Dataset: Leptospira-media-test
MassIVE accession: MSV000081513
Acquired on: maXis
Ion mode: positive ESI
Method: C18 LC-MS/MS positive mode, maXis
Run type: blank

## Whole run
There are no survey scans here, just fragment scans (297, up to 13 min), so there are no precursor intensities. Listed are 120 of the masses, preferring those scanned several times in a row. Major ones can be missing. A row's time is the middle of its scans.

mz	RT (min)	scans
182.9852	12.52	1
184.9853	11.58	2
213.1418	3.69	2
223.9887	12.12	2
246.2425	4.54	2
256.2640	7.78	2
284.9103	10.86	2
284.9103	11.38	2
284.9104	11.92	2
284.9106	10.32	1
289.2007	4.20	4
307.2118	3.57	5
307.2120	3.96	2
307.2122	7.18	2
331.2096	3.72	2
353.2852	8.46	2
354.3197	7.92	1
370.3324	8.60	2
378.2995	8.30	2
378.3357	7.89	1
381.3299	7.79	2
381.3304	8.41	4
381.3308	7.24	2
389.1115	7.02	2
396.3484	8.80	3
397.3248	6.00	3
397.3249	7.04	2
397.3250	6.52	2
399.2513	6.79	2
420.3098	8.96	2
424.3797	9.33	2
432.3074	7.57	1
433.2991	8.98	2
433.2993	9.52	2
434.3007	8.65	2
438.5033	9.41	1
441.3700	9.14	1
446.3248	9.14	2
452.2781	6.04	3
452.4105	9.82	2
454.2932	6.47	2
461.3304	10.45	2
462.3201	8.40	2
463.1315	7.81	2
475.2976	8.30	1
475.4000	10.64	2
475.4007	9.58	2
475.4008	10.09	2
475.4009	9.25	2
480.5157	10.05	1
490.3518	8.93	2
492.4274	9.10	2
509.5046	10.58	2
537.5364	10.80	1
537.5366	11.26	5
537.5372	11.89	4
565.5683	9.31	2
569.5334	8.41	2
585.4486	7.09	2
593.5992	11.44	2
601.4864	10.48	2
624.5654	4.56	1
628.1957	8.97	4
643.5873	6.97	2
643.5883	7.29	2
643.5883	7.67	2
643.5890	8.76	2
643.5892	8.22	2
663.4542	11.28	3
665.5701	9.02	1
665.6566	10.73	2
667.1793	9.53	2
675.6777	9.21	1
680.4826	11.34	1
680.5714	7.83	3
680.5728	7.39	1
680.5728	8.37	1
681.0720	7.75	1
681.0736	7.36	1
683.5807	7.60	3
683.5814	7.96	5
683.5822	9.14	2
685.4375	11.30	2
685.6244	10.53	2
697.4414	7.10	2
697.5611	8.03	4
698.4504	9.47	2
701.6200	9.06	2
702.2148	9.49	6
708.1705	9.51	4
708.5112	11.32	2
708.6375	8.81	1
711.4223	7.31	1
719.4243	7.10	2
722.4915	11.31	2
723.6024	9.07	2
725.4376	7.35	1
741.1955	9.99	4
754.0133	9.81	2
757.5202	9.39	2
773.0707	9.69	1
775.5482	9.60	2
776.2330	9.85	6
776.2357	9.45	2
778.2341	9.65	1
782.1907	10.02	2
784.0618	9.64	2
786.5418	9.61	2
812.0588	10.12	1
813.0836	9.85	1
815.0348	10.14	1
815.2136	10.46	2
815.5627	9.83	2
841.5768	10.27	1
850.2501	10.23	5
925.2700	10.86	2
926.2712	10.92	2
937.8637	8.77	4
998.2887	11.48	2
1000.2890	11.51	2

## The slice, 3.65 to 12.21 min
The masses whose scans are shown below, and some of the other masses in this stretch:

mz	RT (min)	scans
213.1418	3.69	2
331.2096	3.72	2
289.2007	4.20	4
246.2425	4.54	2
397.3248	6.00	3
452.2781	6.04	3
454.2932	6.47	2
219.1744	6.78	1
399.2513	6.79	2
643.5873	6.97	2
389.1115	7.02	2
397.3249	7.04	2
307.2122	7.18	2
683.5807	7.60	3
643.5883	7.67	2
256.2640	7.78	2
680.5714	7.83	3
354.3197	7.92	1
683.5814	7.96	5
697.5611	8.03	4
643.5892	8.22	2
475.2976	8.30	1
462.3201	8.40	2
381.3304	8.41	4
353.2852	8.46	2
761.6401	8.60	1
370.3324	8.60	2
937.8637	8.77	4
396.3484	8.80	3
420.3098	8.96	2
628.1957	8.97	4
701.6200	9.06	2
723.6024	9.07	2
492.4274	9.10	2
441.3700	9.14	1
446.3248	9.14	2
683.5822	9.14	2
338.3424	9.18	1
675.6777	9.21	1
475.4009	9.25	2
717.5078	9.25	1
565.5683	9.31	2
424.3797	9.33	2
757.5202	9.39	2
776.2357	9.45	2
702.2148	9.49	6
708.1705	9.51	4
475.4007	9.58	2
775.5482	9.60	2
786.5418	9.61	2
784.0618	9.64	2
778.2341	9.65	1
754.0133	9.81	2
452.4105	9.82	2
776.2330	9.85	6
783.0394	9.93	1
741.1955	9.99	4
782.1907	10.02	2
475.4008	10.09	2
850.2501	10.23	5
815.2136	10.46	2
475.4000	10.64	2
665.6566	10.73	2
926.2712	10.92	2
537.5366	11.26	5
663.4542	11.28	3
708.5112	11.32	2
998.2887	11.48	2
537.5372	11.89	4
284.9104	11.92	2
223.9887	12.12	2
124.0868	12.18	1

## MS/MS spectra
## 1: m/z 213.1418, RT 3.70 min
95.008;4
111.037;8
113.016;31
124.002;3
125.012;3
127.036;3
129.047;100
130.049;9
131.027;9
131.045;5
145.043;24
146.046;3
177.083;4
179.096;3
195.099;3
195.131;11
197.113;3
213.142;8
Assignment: Precursor loses H2O to 195.131. Ranked ion formulas (unconfirmed): C11H21N2S+ 0.08.

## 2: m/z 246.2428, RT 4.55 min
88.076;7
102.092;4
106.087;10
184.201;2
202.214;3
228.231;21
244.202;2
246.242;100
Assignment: The ion is C14H32NO2+.
Peak formulas, by exact mass: 228.231: C14H30NO+ (H2O lost); 246.242: C14H32NO2+ (precursor)

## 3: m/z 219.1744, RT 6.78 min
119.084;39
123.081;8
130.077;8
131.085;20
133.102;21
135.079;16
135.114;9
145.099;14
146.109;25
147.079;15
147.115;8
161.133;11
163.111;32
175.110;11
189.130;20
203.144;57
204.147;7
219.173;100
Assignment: The ion is C15H23O+.
Structure candidates for C15H22O [M+H]+, most likely first: Cyclocolorenone, CC1=C2C(CC1=O)C(C)CCC1C2C1(C)C, p=0.09; Buddledin C, C=C1CCC=C(C)C(=O)CC2C1CC2(C)C, p=0.07; other, p=0.84
Peak formulas, by exact mass: 119.084: C9H11+; 130.077: C10H10+•; 131.085: C10H11+ (C5H12O lost); 133.102: C10H13+ (C5H10O lost); 146.109: C11H14+•; 163.111: C11H15O+ (C4H8 lost); 203.144: C14H19O+ (CH4 lost); 219.173: C15H23O+ (precursor)

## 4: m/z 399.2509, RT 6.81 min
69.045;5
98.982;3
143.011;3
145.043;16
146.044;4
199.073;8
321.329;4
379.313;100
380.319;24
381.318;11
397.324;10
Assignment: The ion is C18H40O7P+. Much of the strong signal is not assigned to this ion.

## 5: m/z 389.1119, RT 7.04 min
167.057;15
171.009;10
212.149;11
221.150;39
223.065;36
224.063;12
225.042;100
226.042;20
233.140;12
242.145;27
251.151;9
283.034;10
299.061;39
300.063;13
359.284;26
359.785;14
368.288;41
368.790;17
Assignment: Likely siloxane background ion.

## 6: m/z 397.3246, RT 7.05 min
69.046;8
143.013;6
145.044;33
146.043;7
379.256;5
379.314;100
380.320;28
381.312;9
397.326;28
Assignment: Precursor loses H2O to 379.314. Ranked ion formulas (unconfirmed): C23H45N2OS+ 0.23.

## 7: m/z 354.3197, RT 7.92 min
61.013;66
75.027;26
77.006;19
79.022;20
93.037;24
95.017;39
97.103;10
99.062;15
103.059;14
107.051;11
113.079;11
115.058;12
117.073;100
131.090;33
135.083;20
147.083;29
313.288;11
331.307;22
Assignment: No confident match or formula.

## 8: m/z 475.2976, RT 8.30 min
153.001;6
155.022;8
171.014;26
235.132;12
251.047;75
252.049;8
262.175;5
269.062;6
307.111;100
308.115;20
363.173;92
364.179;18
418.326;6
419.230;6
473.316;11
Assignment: Ion C28H44O4P+, likely [M+H]+ of C28H43O4P; structure open. Class: Organic phosphoric acids and derivatives.
Peak formulas, by exact mass: 251.047: C12H12O4P+; 307.111: C16H20O4P+; 363.173: C20H28O4P+

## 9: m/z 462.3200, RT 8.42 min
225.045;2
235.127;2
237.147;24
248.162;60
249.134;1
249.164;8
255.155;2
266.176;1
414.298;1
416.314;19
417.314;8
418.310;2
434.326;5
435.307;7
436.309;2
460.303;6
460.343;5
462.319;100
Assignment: Precursor loses HCN to 435.307, CH2O2 to 416.314. Ranked ion formulas (unconfirmed): C25H45NNaO5+ 0.08.

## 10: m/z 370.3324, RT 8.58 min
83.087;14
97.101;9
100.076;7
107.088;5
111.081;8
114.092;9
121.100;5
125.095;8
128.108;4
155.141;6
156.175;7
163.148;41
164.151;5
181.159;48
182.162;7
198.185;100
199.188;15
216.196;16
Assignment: Ion C22H44NO3+, likely [M+H]+ of C22H43NO3; structure open. Class: Fatty Acyls.
Structure candidates for C22H43NO3 [M+H]+, most likely first: CCCCCCCCCC(=O)OC(CCCCCCCCC)CC(N)=O (in silico), p=0.12; other, p=0.88
Peak formulas, by exact mass: 97.101: C7H13+; 100.076: C5H10NO+; 111.081: C7H11O+; 121.100: C9H13+; 156.175: C10H22N+; 163.148: C12H19+; 181.159: C12H21O+; 198.185: C12H24NO+; 216.196: C12H26NO2+

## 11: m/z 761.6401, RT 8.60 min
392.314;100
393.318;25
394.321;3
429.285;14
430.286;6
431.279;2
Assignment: Appears at about the same time as scan 10, and together they fit one molecule, C22H43NO3, as [M+H]+ there and [2M+Na]+ here. The ion is then C44H86N2NaO6+.

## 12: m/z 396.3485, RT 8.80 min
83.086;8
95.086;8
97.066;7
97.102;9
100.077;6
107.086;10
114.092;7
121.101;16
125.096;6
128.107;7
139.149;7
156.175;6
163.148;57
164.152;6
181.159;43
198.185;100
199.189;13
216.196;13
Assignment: The ion is C24H46NO3+.
Peak formulas, by exact mass: 83.086: C6H11+; 95.086: C7H11+; 97.066: C6H9O+; 97.102: C7H13+; 107.086: C8H11+; 121.101: C9H13+; 125.096: C8H13O+; 128.107: C7H14NO+; 139.149: C10H19+; 156.175: C10H22N+; 163.148: C12H19+; 181.159: C12H21O+; 198.185: C12H24NO+; 216.196: C12H26NO2+

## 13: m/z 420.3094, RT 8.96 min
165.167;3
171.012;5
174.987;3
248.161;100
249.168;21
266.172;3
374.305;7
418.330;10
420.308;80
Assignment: Best ion formula, uncertain: C23H43NNaO4+.
Peak formulas, by exact mass: 248.161: C13H23NNaO2+; 374.305: C22H41NNaO2+ (CH2O2 lost); 420.308: C23H43NNaO4+ (precursor)

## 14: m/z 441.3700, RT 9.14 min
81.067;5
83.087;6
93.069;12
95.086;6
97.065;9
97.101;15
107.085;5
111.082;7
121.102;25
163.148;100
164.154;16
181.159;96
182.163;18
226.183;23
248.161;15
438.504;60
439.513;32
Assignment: Fragments with one fitting formula: 163.148 C12H19+, 121.102 C9H13+, 107.085 C8H11+, 97.101 C7H13+, 97.065 C6H9O+, 95.086 C7H11+, 93.069 C7H9+.

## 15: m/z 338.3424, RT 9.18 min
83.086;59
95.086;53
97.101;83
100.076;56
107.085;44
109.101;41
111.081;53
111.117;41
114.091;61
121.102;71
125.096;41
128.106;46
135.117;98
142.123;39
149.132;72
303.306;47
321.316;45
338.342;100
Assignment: Lipid FA 22:1 amide (C22H43NO, [M+H]+), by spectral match. The chain is known only by its carbons and double bonds. (fatty acid amide).
Peak formulas, by exact mass: 83.086: C6H11+; 95.086: C7H11+; 97.101: C7H13+; 100.076: C5H10NO+; 107.085: C8H11+; 109.101: C8H13+; 111.081: C7H11O+; 111.117: C8H15+; 114.091: C6H12NO+; 121.102: C9H13+; 125.096: C8H13O+; 128.106: C7H14NO+; 135.117: C10H15+; 142.123: C8H16NO+; 149.132: C11H17+; 303.306: C22H39+ (H2O + NH3 lost); 321.316: C22H41O+ (NH3 lost); 338.342: C22H44NO+ (precursor)

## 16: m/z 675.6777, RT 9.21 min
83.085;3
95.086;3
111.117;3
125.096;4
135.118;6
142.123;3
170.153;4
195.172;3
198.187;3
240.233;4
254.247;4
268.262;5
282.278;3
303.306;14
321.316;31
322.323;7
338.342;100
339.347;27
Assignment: Elutes with scan 15, and the two masses fit one molecule, C22H43NO, as [M+H]+ there and [2M+H]+ here. So this ion is probably C44H87N2O2+.
Peak formulas, by exact mass: 170.153: C10H20NO+; 268.262: C17H34NO+; 303.306: C22H39+; 321.316: C22H41O+; 338.342: C22H44NO+

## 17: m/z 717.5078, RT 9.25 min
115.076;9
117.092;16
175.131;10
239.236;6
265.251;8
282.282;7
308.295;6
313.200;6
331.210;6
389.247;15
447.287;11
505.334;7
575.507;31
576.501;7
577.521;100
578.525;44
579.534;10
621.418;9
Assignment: Fragments with one fitting formula: 117.092 C6H13O2+, 115.076 C6H11O2+.

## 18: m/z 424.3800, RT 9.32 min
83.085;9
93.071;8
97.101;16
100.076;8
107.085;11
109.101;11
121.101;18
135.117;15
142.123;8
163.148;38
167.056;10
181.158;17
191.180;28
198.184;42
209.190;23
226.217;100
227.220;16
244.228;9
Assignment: Ranked ion formulas (unconfirmed): C26H50NO3+ 0.77. Top candidate: [M+H]+ of C26H49NO3. Assuming C26H50NO3+: peaks explained: 244.228 C14H30NO2+, 226.217 C14H28NO+, 209.190 C14H25O+, 198.184 C12H24NO+, 191.180 C14H23+, 181.158 C12H21O+, 163.148 C12H19+, 142.123 C8H16NO+, 135.117 C10H15+, 121.101 C9H13+, 109.101 C8H13+, 107.085 C8H11+, 100.076 C5H10NO+, 97.101 C7H13+, 83.085 C6H11+.

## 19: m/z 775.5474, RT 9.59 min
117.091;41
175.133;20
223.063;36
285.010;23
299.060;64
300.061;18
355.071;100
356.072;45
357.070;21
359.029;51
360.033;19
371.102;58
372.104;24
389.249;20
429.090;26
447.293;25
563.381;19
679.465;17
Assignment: Likely siloxane background ion.

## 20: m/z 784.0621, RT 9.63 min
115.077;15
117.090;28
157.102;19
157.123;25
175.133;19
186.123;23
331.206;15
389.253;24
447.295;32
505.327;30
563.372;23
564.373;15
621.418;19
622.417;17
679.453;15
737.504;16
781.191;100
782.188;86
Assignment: Fragments with one fitting formula: 157.123 C9H17O2+, 157.102 C12H13+.

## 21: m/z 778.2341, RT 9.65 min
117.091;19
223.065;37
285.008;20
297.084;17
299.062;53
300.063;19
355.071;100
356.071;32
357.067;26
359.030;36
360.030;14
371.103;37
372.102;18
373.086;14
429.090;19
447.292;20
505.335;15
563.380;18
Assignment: Likely siloxane background ion.

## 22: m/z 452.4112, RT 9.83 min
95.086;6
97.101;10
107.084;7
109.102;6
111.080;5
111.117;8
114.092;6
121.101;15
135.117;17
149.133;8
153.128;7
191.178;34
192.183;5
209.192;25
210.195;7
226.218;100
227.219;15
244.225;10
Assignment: The ion is C28H54NO3+. Class: Fatty Acyls.
Structure candidates for C28H53NO3 [M+H]+, most likely first: CCCCC=CCCCCCCCC(=O)OC(CCCCCCCCCCC)CC(N)=O (in silico), p=0.13; other, p=0.87
Peak formulas, by exact mass: 95.086: C7H11+; 97.101: C7H13+; 109.102: C8H13+; 111.080: C7H11O+; 111.117: C8H15+; 114.092: C6H12NO+; 121.101: C9H13+; 135.117: C10H15+; 149.133: C11H17+; 153.128: C10H17O+; 191.178: C14H23+; 226.218: C14H28NO+; 244.225: C14H30NO2+

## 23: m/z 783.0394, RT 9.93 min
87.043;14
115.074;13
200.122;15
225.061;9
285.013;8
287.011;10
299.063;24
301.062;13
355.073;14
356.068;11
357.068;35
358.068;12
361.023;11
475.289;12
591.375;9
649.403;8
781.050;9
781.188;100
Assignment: Fragments with one fitting formula: 87.043 C4H7O2+.

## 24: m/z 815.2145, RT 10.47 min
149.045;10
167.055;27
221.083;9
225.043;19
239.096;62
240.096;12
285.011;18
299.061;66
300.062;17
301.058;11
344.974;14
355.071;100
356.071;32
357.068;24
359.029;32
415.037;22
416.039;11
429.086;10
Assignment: Likely siloxane background ion.

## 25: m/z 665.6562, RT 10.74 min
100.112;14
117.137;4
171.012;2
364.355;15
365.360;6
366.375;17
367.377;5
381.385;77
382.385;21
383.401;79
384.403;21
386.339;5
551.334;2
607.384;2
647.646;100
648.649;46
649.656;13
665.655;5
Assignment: Ion C42H85N2O3+, likely [M+H]+ of C42H84N2O3; structure open. Class: Fatty Acyls.
Structure candidates for C42H84N2O3 [M+H]+, most likely first: CCCCCCCCCCCCCCCCCC(=O)NCCCCCCNC(=O)CCCCCCCCCCC(O)CCCCCC (in silico), p=0.19; other, p=0.81
Peak formulas, by exact mass: 100.112: C6H14N+; 364.355: C24H46NO+; 381.385: C24H49N2O+; 383.401: C24H51N2O+; 647.646: C42H83N2O2+ (H2O lost); 665.655: C42H85N2O3+ (precursor)

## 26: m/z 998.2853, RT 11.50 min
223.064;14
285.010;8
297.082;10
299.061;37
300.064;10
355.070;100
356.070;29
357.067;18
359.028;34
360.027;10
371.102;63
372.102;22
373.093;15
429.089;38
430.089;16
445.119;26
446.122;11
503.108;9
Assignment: Likely siloxane background ion.

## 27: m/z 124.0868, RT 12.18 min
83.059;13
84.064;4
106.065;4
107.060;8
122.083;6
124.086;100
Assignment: The ion is C6H10N3+.
Peak formulas, by exact mass: 83.059: C4H7N2+ (C2H3N lost); 107.060: C6H7N2+ (NH3 lost)

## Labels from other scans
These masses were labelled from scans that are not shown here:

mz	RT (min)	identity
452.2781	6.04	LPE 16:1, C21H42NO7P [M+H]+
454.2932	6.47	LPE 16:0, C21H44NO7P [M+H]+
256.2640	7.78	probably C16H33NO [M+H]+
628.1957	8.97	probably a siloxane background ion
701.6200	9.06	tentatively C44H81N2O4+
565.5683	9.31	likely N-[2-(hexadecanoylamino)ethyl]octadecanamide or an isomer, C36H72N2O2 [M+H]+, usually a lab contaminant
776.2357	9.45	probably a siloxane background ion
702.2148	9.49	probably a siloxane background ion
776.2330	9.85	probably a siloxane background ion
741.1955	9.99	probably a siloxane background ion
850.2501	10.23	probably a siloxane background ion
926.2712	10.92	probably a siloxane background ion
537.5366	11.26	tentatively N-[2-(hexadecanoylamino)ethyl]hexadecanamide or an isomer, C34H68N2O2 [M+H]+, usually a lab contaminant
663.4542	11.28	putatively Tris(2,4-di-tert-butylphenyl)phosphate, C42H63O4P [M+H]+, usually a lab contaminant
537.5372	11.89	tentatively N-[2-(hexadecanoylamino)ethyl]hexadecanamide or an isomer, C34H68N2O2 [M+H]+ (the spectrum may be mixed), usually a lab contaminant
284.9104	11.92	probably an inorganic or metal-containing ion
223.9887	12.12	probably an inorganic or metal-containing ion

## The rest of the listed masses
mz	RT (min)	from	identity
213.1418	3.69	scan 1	unknown
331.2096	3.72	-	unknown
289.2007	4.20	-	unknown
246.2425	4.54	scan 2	C14H32NO2+
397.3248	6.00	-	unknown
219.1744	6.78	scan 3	C15H23O+
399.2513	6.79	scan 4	probably C18H40O7P+ (the spectrum may be mixed)
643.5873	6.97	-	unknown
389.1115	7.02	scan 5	probably a siloxane background ion
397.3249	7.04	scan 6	unknown
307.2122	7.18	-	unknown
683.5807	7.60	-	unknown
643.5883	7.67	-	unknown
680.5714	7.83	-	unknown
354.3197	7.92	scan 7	unknown
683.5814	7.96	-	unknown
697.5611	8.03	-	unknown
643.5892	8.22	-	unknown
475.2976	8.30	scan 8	probably C28H43O4P [M+H]+
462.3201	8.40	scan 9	unknown
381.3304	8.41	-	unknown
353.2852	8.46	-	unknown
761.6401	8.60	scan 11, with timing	probably [2M+Na]+ of the molecule that gives 370.3324 (C22H43NO3)
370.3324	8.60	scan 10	probably C22H43NO3 [M+H]+
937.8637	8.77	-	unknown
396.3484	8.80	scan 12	C24H46NO3+
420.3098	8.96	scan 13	tentatively C23H43NNaO4+
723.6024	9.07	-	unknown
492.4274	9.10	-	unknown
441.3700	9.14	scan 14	unknown
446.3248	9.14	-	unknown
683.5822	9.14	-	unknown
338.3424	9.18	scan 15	putatively FA 22:1 amide, C22H43NO [M+H]+, usually a lab contaminant
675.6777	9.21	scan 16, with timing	probably [2M+H]+ of the molecule that gives 338.3424 (putatively FA 22:1 amide), usually a lab contaminant
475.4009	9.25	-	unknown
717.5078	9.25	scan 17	unknown
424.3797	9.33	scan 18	unknown
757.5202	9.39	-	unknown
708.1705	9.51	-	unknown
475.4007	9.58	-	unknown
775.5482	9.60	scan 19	probably a siloxane background ion
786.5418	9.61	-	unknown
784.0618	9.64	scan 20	unknown
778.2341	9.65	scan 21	probably a siloxane background ion
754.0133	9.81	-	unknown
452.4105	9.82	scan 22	C28H54NO3+
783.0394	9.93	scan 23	unknown
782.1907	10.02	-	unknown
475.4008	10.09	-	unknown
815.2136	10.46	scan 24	probably a siloxane background ion
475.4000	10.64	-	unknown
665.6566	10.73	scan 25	probably C42H84N2O3 [M+H]+
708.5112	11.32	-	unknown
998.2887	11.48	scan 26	probably a siloxane background ion
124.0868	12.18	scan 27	C6H10N3+

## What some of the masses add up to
- At 8.60 min, 2 masses probably come from one molecule, C22H43NO3: 370.3324 [M+H]+ and 761.6401 [2M+Na]+.
- At 9.18 min, 2 masses probably come from one molecule, putatively FA 22:1 amide (C22H43NO), usually a lab contaminant: 338.3424 [M+H]+ and 675.6777 [2M+H]+.